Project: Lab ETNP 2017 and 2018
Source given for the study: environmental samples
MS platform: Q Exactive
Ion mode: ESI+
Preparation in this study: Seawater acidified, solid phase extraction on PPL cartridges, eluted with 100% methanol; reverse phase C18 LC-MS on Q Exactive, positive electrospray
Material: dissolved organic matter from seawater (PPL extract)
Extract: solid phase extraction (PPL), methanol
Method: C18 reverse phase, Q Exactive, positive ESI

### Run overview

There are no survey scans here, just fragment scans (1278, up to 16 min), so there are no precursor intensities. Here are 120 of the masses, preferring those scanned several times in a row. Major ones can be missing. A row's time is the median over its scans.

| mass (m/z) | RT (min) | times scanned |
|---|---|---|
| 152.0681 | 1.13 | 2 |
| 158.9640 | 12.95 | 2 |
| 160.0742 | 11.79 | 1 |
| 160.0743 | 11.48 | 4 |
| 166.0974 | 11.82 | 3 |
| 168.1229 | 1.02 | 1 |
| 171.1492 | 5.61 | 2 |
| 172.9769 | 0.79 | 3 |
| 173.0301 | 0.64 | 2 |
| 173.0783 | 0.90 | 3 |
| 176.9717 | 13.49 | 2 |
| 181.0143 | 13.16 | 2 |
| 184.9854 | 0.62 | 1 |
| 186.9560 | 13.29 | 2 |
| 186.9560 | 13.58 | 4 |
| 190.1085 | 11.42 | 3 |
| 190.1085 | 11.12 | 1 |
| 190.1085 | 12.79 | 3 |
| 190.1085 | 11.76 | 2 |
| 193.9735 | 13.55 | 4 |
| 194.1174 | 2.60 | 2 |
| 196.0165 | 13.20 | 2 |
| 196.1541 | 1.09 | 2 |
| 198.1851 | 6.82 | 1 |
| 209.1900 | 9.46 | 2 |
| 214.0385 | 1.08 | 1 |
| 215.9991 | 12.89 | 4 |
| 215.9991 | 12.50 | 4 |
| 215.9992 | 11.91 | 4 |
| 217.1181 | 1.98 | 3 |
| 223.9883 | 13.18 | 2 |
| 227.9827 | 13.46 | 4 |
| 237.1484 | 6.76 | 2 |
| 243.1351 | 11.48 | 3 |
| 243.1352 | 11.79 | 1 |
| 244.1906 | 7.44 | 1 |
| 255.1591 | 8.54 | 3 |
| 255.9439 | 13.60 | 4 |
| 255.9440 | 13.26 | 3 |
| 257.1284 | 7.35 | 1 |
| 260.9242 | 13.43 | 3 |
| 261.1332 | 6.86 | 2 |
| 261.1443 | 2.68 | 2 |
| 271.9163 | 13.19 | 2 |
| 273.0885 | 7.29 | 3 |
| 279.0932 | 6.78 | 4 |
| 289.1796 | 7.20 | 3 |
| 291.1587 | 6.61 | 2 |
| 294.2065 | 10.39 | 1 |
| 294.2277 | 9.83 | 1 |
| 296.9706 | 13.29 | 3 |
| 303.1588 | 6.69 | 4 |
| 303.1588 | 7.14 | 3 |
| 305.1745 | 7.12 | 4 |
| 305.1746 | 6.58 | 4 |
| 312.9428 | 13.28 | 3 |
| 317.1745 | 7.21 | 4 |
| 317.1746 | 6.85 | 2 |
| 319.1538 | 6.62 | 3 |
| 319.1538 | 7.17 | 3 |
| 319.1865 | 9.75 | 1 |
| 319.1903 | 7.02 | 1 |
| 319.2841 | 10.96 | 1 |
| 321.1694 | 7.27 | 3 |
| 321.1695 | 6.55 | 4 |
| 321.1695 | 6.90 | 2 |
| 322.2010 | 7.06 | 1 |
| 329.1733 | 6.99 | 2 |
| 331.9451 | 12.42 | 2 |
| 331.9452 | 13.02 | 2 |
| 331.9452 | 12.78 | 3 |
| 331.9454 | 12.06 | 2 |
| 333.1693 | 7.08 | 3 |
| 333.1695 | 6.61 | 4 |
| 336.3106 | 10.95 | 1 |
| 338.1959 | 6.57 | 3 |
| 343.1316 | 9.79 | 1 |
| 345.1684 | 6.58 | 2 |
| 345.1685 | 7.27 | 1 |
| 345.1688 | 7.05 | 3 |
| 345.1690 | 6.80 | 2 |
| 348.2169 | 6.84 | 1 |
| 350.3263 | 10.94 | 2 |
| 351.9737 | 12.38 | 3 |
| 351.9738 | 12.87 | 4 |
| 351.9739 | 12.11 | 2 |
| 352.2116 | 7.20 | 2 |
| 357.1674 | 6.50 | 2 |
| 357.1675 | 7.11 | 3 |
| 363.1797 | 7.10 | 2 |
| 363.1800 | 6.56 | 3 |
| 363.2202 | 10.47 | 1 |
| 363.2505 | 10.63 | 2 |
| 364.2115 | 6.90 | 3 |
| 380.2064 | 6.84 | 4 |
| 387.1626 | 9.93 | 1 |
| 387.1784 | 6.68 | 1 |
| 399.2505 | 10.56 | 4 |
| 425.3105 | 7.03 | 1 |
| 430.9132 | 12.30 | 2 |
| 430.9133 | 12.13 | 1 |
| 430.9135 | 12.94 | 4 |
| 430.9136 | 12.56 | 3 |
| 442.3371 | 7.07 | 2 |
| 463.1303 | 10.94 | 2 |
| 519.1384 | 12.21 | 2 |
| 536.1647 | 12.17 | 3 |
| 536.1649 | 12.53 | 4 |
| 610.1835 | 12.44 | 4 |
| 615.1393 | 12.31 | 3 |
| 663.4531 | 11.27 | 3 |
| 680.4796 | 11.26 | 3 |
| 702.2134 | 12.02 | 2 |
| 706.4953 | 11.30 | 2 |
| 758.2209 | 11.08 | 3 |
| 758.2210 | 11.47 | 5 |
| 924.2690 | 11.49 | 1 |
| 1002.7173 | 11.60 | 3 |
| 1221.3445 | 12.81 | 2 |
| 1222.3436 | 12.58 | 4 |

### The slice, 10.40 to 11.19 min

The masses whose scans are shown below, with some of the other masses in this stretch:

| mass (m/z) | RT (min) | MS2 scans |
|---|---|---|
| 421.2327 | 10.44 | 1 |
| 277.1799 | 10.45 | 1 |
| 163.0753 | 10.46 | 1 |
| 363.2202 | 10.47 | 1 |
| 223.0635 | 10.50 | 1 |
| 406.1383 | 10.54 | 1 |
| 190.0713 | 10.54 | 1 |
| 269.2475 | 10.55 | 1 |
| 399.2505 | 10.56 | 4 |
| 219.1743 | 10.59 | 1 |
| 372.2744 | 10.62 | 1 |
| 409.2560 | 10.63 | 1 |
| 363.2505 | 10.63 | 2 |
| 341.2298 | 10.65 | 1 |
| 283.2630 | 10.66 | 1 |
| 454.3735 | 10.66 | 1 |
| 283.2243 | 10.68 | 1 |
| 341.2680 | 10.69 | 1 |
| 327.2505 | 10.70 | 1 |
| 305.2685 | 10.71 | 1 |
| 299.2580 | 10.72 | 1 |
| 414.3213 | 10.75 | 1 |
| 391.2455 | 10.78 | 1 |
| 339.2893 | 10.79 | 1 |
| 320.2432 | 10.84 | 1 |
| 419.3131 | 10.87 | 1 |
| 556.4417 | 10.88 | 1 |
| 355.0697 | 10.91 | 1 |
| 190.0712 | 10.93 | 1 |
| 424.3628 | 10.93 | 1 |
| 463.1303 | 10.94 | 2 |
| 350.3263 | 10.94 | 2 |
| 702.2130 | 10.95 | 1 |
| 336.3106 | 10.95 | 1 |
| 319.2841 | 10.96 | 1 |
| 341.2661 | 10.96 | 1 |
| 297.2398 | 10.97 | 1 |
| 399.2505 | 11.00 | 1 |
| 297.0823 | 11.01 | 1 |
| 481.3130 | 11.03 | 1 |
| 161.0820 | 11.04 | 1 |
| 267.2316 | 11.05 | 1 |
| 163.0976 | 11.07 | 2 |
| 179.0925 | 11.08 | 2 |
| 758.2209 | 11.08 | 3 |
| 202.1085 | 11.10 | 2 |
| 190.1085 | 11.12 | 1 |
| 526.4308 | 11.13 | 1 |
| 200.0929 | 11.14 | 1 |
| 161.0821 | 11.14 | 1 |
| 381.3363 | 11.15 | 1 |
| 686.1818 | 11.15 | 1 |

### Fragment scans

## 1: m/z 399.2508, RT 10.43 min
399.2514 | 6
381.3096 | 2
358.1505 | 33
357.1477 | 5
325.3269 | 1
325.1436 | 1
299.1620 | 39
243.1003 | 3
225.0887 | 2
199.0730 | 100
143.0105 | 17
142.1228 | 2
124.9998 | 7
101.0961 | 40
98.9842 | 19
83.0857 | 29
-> Formula C18H39O7P, ion [M+H]+. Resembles Tri(butoxyethyl)phosphate (O(CCOCCCC)P(=O)(OCCOCCCC)OCCOCCCC) but not peak for peak; possibly an isomer.
Annotated peaks: m/z 83.0857 C6H11+ | m/z 98.9842 H4O4P+ | m/z 101.0961 C6H13O+ | m/z 124.9998 C2H6O4P+ | m/z 143.0105 C2H8O5P+ | m/z 199.0730 C6H16O5P+ | m/z 225.0887 C8H18O5P+ | m/z 243.1003 C8H20O6P+ | m/z 299.1620 C12H28O6P+ | m/z 399.2514 C18H40O7P+ (precursor)

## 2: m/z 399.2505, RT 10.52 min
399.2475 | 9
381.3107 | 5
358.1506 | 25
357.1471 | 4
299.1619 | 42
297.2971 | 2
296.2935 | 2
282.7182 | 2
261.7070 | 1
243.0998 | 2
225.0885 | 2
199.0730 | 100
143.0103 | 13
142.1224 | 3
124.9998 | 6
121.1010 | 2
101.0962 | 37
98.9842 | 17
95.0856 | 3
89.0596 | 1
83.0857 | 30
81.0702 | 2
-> C18H39O7P, [M+H]+: Tri(butoxyethyl)phosphate or an isomer (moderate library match). CCCCOCCOP(=O)(OCCOCCCC)OCCOCCCC.
Annotated peaks: m/z 83.0857 C6H11+ | m/z 98.9842 H4O4P+ | m/z 101.0962 C6H13O+ | m/z 124.9998 C2H6O4P+ | m/z 143.0103 C2H8O5P+ | m/z 199.0730 C6H16O5P+ | m/z 225.0885 C8H18O5P+ | m/z 243.0998 C8H20O6P+ | m/z 299.1619 C12H28O6P+ | m/z 399.2475 C18H40O7P+ (precursor)

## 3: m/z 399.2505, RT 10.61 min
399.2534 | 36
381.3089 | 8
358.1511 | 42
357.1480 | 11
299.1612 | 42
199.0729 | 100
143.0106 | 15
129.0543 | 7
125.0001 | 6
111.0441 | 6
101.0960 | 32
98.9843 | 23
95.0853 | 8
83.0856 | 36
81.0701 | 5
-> C18H39O7P, seen as [M+H]+; assigned to Tri(butoxyethyl)phosphate, CCCCOCCOP(=O)(OCCOCCCC)OCCOCCCC. Estimated probability 0.92. Likely class: Organic phosphoric acids and derivatives.
Ranked candidates for C18H39O7P [M+H]+: Tri(butoxyethyl)phosphate, CCCCOCCOP(=O)(OCCOCCCC)OCCOCCCC (92%) | other (8%)
Annotated peaks: m/z 81.0701 C6H9+ | m/z 83.0856 C6H11+ | m/z 95.0853 C7H11+ | m/z 98.9843 H4O4P+ | m/z 101.0960 C6H13O+ from *CCOCCCC | m/z 111.0441 C6H7O2+ | m/z 125.0001 C2H6O4P+ | m/z 129.0543 C6H9O3+ | m/z 143.0106 C2H8O5P+ | m/z 199.0729 C6H16O5P+ | m/z 299.1612 C12H28O6P+ from *OP(=O)(OCCOCCCC)OCCOCCCC | m/z 399.2534 C18H40O7P+ (precursor)

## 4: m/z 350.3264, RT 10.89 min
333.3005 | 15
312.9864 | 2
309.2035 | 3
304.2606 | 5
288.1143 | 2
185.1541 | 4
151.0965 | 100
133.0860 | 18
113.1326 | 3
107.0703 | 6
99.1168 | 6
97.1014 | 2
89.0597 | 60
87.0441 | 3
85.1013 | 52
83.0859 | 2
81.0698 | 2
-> Tentatively 2-[2-(2-tridecoxyethoxy)ethoxy]ethanol, CCCCCCCCCCCCCOCCOCCOCCO or a related isomer (C19H40O4, [M+NH4]+). Estimated probability 0.57. Likely class: Organooxygen compounds.
Annotated peaks: m/z 85.1013 C6H13+ | m/z 99.1168 C7H15+ | m/z 107.0703 C4H11O3+ | m/z 151.0965 C6H15O4+ | m/z 333.3005 C19H41O4+ (NH3 lost)

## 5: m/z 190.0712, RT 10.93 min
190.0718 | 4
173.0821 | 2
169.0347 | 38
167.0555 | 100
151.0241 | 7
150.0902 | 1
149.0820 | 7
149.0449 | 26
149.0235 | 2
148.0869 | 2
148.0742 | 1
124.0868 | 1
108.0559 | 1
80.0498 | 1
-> Likely siloxane background ion. Estimated probability 0.95.

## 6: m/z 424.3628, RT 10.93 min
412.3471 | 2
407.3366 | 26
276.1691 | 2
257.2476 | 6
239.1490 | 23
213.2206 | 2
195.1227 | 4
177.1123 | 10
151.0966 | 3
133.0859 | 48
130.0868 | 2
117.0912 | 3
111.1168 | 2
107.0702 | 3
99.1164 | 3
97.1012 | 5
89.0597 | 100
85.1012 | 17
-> [M+NH4]+ of C22H46O6; probably Laureth-5, CCCCCCCCCCCCOCCOCCOCCOCCOCCO or a near isomer. Estimated probability 0.82.
Annotated peaks: m/z 85.1012 C6H13+ | m/z 97.1012 C7H13+ | m/z 195.1227 C8H19O5+ | m/z 239.1490 C10H23O6+ | m/z 407.3366 C22H47O6+ (NH3 lost)

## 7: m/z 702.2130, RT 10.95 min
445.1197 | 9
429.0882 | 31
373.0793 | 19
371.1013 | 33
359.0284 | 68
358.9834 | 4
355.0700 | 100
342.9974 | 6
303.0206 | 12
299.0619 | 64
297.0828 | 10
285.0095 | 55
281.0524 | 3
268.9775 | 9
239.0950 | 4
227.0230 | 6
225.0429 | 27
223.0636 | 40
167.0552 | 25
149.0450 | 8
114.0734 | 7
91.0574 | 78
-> Likely siloxane background ion. Estimated probability 0.95.

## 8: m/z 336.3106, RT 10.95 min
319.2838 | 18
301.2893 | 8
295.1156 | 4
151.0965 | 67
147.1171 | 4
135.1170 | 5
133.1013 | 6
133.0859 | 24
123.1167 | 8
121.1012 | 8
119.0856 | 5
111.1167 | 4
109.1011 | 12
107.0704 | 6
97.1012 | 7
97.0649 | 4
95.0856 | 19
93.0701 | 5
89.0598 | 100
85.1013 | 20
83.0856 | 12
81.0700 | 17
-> [M+NH4]+ of C18H38O4; probably Triethylene Glycol Monododecyl Ether, CCCCCCCCCCCCOCCOCCOCCO or a near isomer. Estimated probability 0.78. Likely class: Organooxygen compounds.
Annotated peaks: m/z 81.0700 C6H9+ | m/z 83.0856 C6H11+ | m/z 85.1013 C6H13+ | m/z 93.0701 C7H9+ | m/z 95.0856 C7H11+ | m/z 97.0649 C6H9O+ | m/z 97.1012 C7H13+ | m/z 107.0704 C4H11O3+ | m/z 109.1011 C8H13+ | m/z 119.0856 C9H11+ | m/z 121.1012 C9H13+ | m/z 123.1167 C9H15+ | m/z 133.1013 C10H13+ | m/z 135.1170 C10H15+ | m/z 147.1171 C11H15+ | m/z 151.0965 C6H15O4+ | m/z 319.2838 C18H39O4+ (NH3 lost)

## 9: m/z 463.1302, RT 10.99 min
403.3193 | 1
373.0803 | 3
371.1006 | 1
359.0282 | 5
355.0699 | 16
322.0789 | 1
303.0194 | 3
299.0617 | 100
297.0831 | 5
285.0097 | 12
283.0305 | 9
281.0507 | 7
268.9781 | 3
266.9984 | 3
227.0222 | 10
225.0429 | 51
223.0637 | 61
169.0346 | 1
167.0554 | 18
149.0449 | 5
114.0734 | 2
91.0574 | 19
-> Likely siloxane background ion. Estimated probability 0.92.

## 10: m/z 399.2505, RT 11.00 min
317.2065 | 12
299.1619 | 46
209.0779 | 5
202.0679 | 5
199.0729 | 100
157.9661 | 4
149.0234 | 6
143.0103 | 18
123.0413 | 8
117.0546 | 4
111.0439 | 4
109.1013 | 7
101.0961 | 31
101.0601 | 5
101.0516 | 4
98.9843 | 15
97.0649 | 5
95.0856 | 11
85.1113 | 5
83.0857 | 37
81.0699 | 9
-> C18H39O7P, [M+H]+: Tri(butoxyethyl)phosphate or an isomer (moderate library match). CCCCOCCOP(=O)(OCCOCCCC)OCCOCCCC.
Annotated peaks: m/z 83.0857 C6H11+ | m/z 98.9843 H4O4P+ | m/z 101.0961 C6H13O+ | m/z 143.0103 C2H8O5P+ | m/z 199.0729 C6H16O5P+ | m/z 299.1619 C12H28O6P+

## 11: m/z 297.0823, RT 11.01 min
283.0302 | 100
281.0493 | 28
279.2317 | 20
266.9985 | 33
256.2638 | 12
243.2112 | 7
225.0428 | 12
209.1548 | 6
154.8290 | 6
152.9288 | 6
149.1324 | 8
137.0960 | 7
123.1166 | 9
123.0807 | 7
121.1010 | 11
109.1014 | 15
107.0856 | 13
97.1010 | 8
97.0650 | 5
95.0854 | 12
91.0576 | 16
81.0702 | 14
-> Likely metal adduct ion. A better scan would help confirm this. Estimated probability 0.78.

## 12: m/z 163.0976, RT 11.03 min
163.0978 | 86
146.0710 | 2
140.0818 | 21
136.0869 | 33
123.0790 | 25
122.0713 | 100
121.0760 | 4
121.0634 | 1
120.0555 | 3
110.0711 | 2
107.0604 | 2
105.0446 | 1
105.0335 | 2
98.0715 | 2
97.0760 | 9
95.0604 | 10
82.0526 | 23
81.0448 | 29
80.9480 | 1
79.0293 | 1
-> Composition C8H11N4+; not identified further. Estimated probability 1.00.
Annotated peaks: m/z 81.0448 C4H5N2+ (C4H6N2 lost) | m/z 95.0604 C5H7N2+ (C3H4N2 lost) | m/z 97.0760 C5H9N2+ (C3H2N2 lost) | m/z 122.0713 C6H8N3+ (C2H3N lost) | m/z 123.0790 C6H9N3+• | m/z 136.0869 C7H10N3+ (HCN lost) | m/z 163.0978 C8H11N4+ (precursor)

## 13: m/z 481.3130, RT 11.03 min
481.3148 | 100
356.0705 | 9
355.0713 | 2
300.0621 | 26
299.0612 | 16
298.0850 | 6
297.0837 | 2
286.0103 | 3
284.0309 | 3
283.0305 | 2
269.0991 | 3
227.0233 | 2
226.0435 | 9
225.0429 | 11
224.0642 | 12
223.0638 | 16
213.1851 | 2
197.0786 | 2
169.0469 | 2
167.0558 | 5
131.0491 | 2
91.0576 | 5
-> Composition C25H46NaO7+; not identified further. A better scan would help confirm this.

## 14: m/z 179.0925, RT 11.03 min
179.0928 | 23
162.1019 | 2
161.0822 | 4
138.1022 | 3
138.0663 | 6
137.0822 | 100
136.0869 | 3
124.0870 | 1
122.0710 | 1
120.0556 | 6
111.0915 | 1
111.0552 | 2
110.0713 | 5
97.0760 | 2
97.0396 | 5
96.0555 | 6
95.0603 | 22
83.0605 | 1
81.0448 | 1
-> Composition C8H11N4O+; not identified further. Estimated probability 1.00.
Annotated peaks: m/z 95.0603 C5H7N2+ (C3H4N2O lost) | m/z 96.0555 C4H6N3+ (C4H5NO lost) | m/z 97.0396 C4H5N2O+ (C4H6N2 lost) | m/z 110.0713 C5H8N3+ (C3H3NO lost) | m/z 120.0556 C6H6N3+ (C2H5NO lost) | m/z 137.0822 C6H9N4+ (C2H2O lost) | m/z 138.0663 C6H8N3O+ (C2H3N lost) | m/z 179.0928 C8H11N4O+ (precursor)

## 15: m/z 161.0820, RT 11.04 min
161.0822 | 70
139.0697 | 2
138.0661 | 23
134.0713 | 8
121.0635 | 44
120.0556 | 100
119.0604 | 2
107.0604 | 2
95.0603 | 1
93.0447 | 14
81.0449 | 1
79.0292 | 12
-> Composition C8H9N4+; not identified further. Estimated probability 1.00.
Annotated peaks: m/z 79.0292 C4H3N2+ (C4H6N2 lost) | m/z 93.0447 C5H5N2+ (C3H4N2 lost) | m/z 120.0556 C6H6N3+ (C2H3N lost) | m/z 121.0635 C6H7N3+• | m/z 134.0713 C7H8N3+ (HCN lost) | m/z 161.0822 C8H9N4+ (precursor)

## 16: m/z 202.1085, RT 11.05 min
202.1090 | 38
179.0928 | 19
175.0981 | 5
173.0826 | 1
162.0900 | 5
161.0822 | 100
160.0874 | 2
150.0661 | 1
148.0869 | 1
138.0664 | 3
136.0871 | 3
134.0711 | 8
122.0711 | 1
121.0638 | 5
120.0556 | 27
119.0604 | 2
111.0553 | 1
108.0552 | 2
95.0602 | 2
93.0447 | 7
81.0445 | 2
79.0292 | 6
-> Composition C10H12N5+; not identified further. Estimated probability 0.99.
Annotated peaks: m/z 79.0292 C4H3N2+ | m/z 93.0447 C5H5N2+ | m/z 120.0556 C6H6N3+ (C4H6N2 lost) | m/z 134.0711 C7H8N3+ (C3H4N2 lost) | m/z 161.0822 C8H9N4+ (C2H3N lost) | m/z 175.0981 C9H11N4+ (HCN lost) | m/z 202.1090 C10H12N5+ (precursor)

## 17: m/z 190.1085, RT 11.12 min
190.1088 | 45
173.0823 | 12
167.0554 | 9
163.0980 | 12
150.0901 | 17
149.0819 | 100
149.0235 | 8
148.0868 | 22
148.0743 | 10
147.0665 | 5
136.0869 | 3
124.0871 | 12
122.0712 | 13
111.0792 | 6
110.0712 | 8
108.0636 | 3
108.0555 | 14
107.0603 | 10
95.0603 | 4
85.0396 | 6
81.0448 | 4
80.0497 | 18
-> Composition C9H12N5+; not identified further. Estimated probability 0.99.
Annotated peaks: m/z 80.0497 C5H6N+ | m/z 81.0448 C4H5N2+ | m/z 107.0603 C6H7N2+ (C3H5N3 lost) | m/z 108.0555 C5H6N3+ (C4H6N2 lost) | m/z 110.0712 C5H8N3+ (C4H4N2 lost) | m/z 122.0712 C6H8N3+ (C3H4N2 lost) | m/z 124.0871 C6H10N3+ (C3H2N2 lost) | m/z 147.0665 C7H7N4+ (C2H5N lost) | m/z 148.0743 C7H8N4+• | m/z 148.0868 C8H10N3+ (CH2N2 lost) | m/z 149.0819 C7H9N4+ (C2H3N lost) | m/z 150.0901 C7H10N4+• | m/z 163.0980 C8H11N4+ (HCN lost) | m/z 173.0823 C9H9N4+ (NH3 lost) | m/z 190.1088 C9H12N5+ (precursor)

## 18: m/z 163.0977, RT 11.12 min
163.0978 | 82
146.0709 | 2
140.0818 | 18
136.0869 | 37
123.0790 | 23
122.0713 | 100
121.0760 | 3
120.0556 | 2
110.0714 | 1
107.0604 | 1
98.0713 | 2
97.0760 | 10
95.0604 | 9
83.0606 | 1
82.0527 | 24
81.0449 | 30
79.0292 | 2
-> Composition C8H11N4+; not identified further. Estimated probability 1.00.
Annotated peaks: m/z 81.0449 C4H5N2+ (C4H6N2 lost) | m/z 95.0604 C5H7N2+ (C3H4N2 lost) | m/z 97.0760 C5H9N2+ (C3H2N2 lost) | m/z 122.0713 C6H8N3+ (C2H3N lost) | m/z 123.0790 C6H9N3+• | m/z 136.0869 C7H10N3+ (HCN lost) | m/z 163.0978 C8H11N4+ (precursor)

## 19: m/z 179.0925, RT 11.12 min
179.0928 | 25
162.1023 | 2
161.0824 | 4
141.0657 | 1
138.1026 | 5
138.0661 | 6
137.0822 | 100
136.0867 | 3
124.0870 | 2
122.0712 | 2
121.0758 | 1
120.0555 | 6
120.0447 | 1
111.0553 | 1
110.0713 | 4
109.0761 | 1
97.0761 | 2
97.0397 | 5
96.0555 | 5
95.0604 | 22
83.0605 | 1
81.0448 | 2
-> Composition C8H11N4O+; not identified further. Estimated probability 1.00.
Annotated peaks: m/z 95.0604 C5H7N2+ (C3H4N2O lost) | m/z 96.0555 C4H6N3+ (C4H5NO lost) | m/z 97.0397 C4H5N2O+ (C4H6N2 lost) | m/z 110.0713 C5H8N3+ (C3H3NO lost) | m/z 120.0555 C6H6N3+ (C2H5NO lost) | m/z 137.0822 C6H9N4+ (C2H2O lost) | m/z 138.0661 C6H8N3O+ (C2H3N lost) | m/z 161.0824 C8H9N4+ (H2O lost) | m/z 179.0928 C8H11N4O+ (precursor)

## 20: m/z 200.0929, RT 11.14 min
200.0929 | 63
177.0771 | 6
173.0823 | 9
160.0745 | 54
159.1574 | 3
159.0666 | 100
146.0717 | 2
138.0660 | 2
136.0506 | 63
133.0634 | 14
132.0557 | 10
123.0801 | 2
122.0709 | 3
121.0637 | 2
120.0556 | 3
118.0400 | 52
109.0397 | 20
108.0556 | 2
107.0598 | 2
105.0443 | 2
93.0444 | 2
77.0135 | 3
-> Composition C10H10N5+; not identified further. Estimated probability 0.93.
Annotated peaks: m/z 118.0400 C6H4N3+ (C4H6N2 lost) | m/z 132.0557 C7H6N3+ (C3H4N2 lost) | m/z 133.0634 C7H7N3+• | m/z 159.0666 C8H7N4+ (C2H3N lost) | m/z 160.0745 C8H8N4+• | m/z 173.0823 C9H9N4+ (HCN lost) | m/z 200.0929 C10H10N5+ (precursor)

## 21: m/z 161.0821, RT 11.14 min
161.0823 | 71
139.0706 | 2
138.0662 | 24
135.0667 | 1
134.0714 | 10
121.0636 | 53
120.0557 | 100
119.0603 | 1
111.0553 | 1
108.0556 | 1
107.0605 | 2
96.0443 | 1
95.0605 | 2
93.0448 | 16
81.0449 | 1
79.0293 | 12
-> Composition C8H9N4+; not identified further. Estimated probability 1.00.
Annotated peaks: m/z 79.0293 C4H3N2+ (C4H6N2 lost) | m/z 93.0448 C5H5N2+ (C3H4N2 lost) | m/z 120.0557 C6H6N3+ (C2H3N lost) | m/z 121.0636 C6H7N3+• | m/z 134.0714 C7H8N3+ (HCN lost) | m/z 161.0823 C8H9N4+ (precursor)

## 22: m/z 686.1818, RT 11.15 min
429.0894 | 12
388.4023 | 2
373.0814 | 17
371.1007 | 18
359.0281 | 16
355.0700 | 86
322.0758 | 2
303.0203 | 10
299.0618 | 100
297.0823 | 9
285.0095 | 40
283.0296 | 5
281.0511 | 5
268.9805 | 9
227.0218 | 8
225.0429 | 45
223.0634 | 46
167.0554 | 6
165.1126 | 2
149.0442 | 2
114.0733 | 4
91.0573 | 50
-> Likely siloxane background ion. Estimated probability 0.95.

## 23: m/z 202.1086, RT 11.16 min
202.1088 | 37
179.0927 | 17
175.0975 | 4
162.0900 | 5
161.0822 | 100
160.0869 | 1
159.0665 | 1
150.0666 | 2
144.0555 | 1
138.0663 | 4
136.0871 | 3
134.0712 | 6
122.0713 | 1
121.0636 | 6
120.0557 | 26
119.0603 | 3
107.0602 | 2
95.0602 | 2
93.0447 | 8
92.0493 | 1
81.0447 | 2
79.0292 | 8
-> Composition C10H12N5+; not identified further. Estimated probability 0.99.
Annotated peaks: m/z 79.0292 C4H3N2+ | m/z 93.0447 C5H5N2+ | m/z 120.0557 C6H6N3+ (C4H6N2 lost) | m/z 134.0712 C7H8N3+ (C3H4N2 lost) | m/z 161.0822 C8H9N4+ (C2H3N lost) | m/z 175.0975 C9H11N4+ (HCN lost) | m/z 202.1088 C10H12N5+ (precursor)

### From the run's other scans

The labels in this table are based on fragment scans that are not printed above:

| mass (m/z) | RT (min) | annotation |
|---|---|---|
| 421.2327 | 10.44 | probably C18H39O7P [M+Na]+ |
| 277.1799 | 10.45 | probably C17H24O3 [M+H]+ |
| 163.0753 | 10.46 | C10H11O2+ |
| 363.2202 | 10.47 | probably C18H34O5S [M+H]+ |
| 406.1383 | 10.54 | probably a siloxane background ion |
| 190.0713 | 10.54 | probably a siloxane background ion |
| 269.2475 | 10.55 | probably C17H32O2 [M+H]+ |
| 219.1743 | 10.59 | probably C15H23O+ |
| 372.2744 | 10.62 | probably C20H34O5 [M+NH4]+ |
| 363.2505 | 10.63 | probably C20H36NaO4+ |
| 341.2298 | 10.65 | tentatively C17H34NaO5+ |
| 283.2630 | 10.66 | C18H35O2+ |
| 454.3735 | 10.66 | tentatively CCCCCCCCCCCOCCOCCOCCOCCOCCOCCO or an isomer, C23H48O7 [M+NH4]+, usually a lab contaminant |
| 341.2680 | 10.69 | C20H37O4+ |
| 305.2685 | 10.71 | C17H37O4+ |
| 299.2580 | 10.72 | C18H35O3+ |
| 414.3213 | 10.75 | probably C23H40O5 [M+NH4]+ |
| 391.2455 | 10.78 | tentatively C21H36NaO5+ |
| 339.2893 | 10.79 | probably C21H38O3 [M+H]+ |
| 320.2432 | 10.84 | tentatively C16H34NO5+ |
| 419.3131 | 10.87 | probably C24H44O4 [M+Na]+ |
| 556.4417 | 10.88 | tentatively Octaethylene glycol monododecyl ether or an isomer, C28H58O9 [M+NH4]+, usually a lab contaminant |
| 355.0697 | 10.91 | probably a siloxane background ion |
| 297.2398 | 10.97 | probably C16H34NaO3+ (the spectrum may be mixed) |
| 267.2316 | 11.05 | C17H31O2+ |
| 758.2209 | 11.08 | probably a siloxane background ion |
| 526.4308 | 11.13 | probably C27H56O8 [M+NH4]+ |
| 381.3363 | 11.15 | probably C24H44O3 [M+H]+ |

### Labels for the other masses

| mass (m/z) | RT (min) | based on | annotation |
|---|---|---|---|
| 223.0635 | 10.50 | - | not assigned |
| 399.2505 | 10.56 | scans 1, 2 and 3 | Tri(butoxyethyl)phosphate, C18H39O7P [M+H]+, usually a lab contaminant |
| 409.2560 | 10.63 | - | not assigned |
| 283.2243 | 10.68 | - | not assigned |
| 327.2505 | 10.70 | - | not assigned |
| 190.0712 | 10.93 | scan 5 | probably a siloxane background ion |
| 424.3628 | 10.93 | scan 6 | likely Laureth-5 or an isomer, C22H46O6 [M+NH4]+, usually a lab contaminant |
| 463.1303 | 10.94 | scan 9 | probably a siloxane background ion |
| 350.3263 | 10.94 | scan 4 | tentatively 2-[2-(2-tridecoxyethoxy)ethoxy]ethanol or an isomer, C19H40O4 [M+NH4]+, usually a lab contaminant |
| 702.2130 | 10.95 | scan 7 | probably a siloxane background ion |
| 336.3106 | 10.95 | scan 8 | likely Triethylene Glycol Monododecyl Ether or an isomer, C18H38O4 [M+NH4]+, usually a lab contaminant |
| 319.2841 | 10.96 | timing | probably [M+H]+ of the molecule that gives 336.3106 (likely Triethylene Glycol Monododecyl Ether or an isomer), usually a lab contaminant |
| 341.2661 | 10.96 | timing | probably [M+Na]+ of the molecule that gives 336.3106 (likely Triethylene Glycol Monododecyl Ether or an isomer), usually a lab contaminant |
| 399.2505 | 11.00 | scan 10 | tentatively Tri(butoxyethyl)phosphate or an isomer, C18H39O7P [M+H]+, usually a lab contaminant |
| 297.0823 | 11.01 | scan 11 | probably a metal adduct ion |
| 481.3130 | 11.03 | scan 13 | probably C25H46NaO7+ |
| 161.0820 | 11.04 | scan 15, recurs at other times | C8H9N4+ (perhaps background, or a peak's tail) |
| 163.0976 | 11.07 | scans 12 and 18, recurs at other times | C8H11N4+ (perhaps background, or a peak's tail) |
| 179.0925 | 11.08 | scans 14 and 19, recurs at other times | C8H11N4O+ (perhaps background, or a peak's tail) |
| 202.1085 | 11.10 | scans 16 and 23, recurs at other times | C10H12N5+ (perhaps background, or a peak's tail) |
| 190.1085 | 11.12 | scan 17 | C9H12N5+ |
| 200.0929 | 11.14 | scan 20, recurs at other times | C10H10N5+ (perhaps background, or a peak's tail) |
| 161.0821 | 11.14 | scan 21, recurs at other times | C8H9N4+ (perhaps background, or a peak's tail) |
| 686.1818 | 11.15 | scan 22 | probably a siloxane background ion |

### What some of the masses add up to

- At 10.95 min, 3 masses probably come from one molecule, likely Triethylene Glycol Monododecyl Ether or an isomer (C18H38O4), usually a lab contaminant: 336.3106 [M+NH4]+, 319.2841 [M+H]+ and 341.2661 [M+Na]+.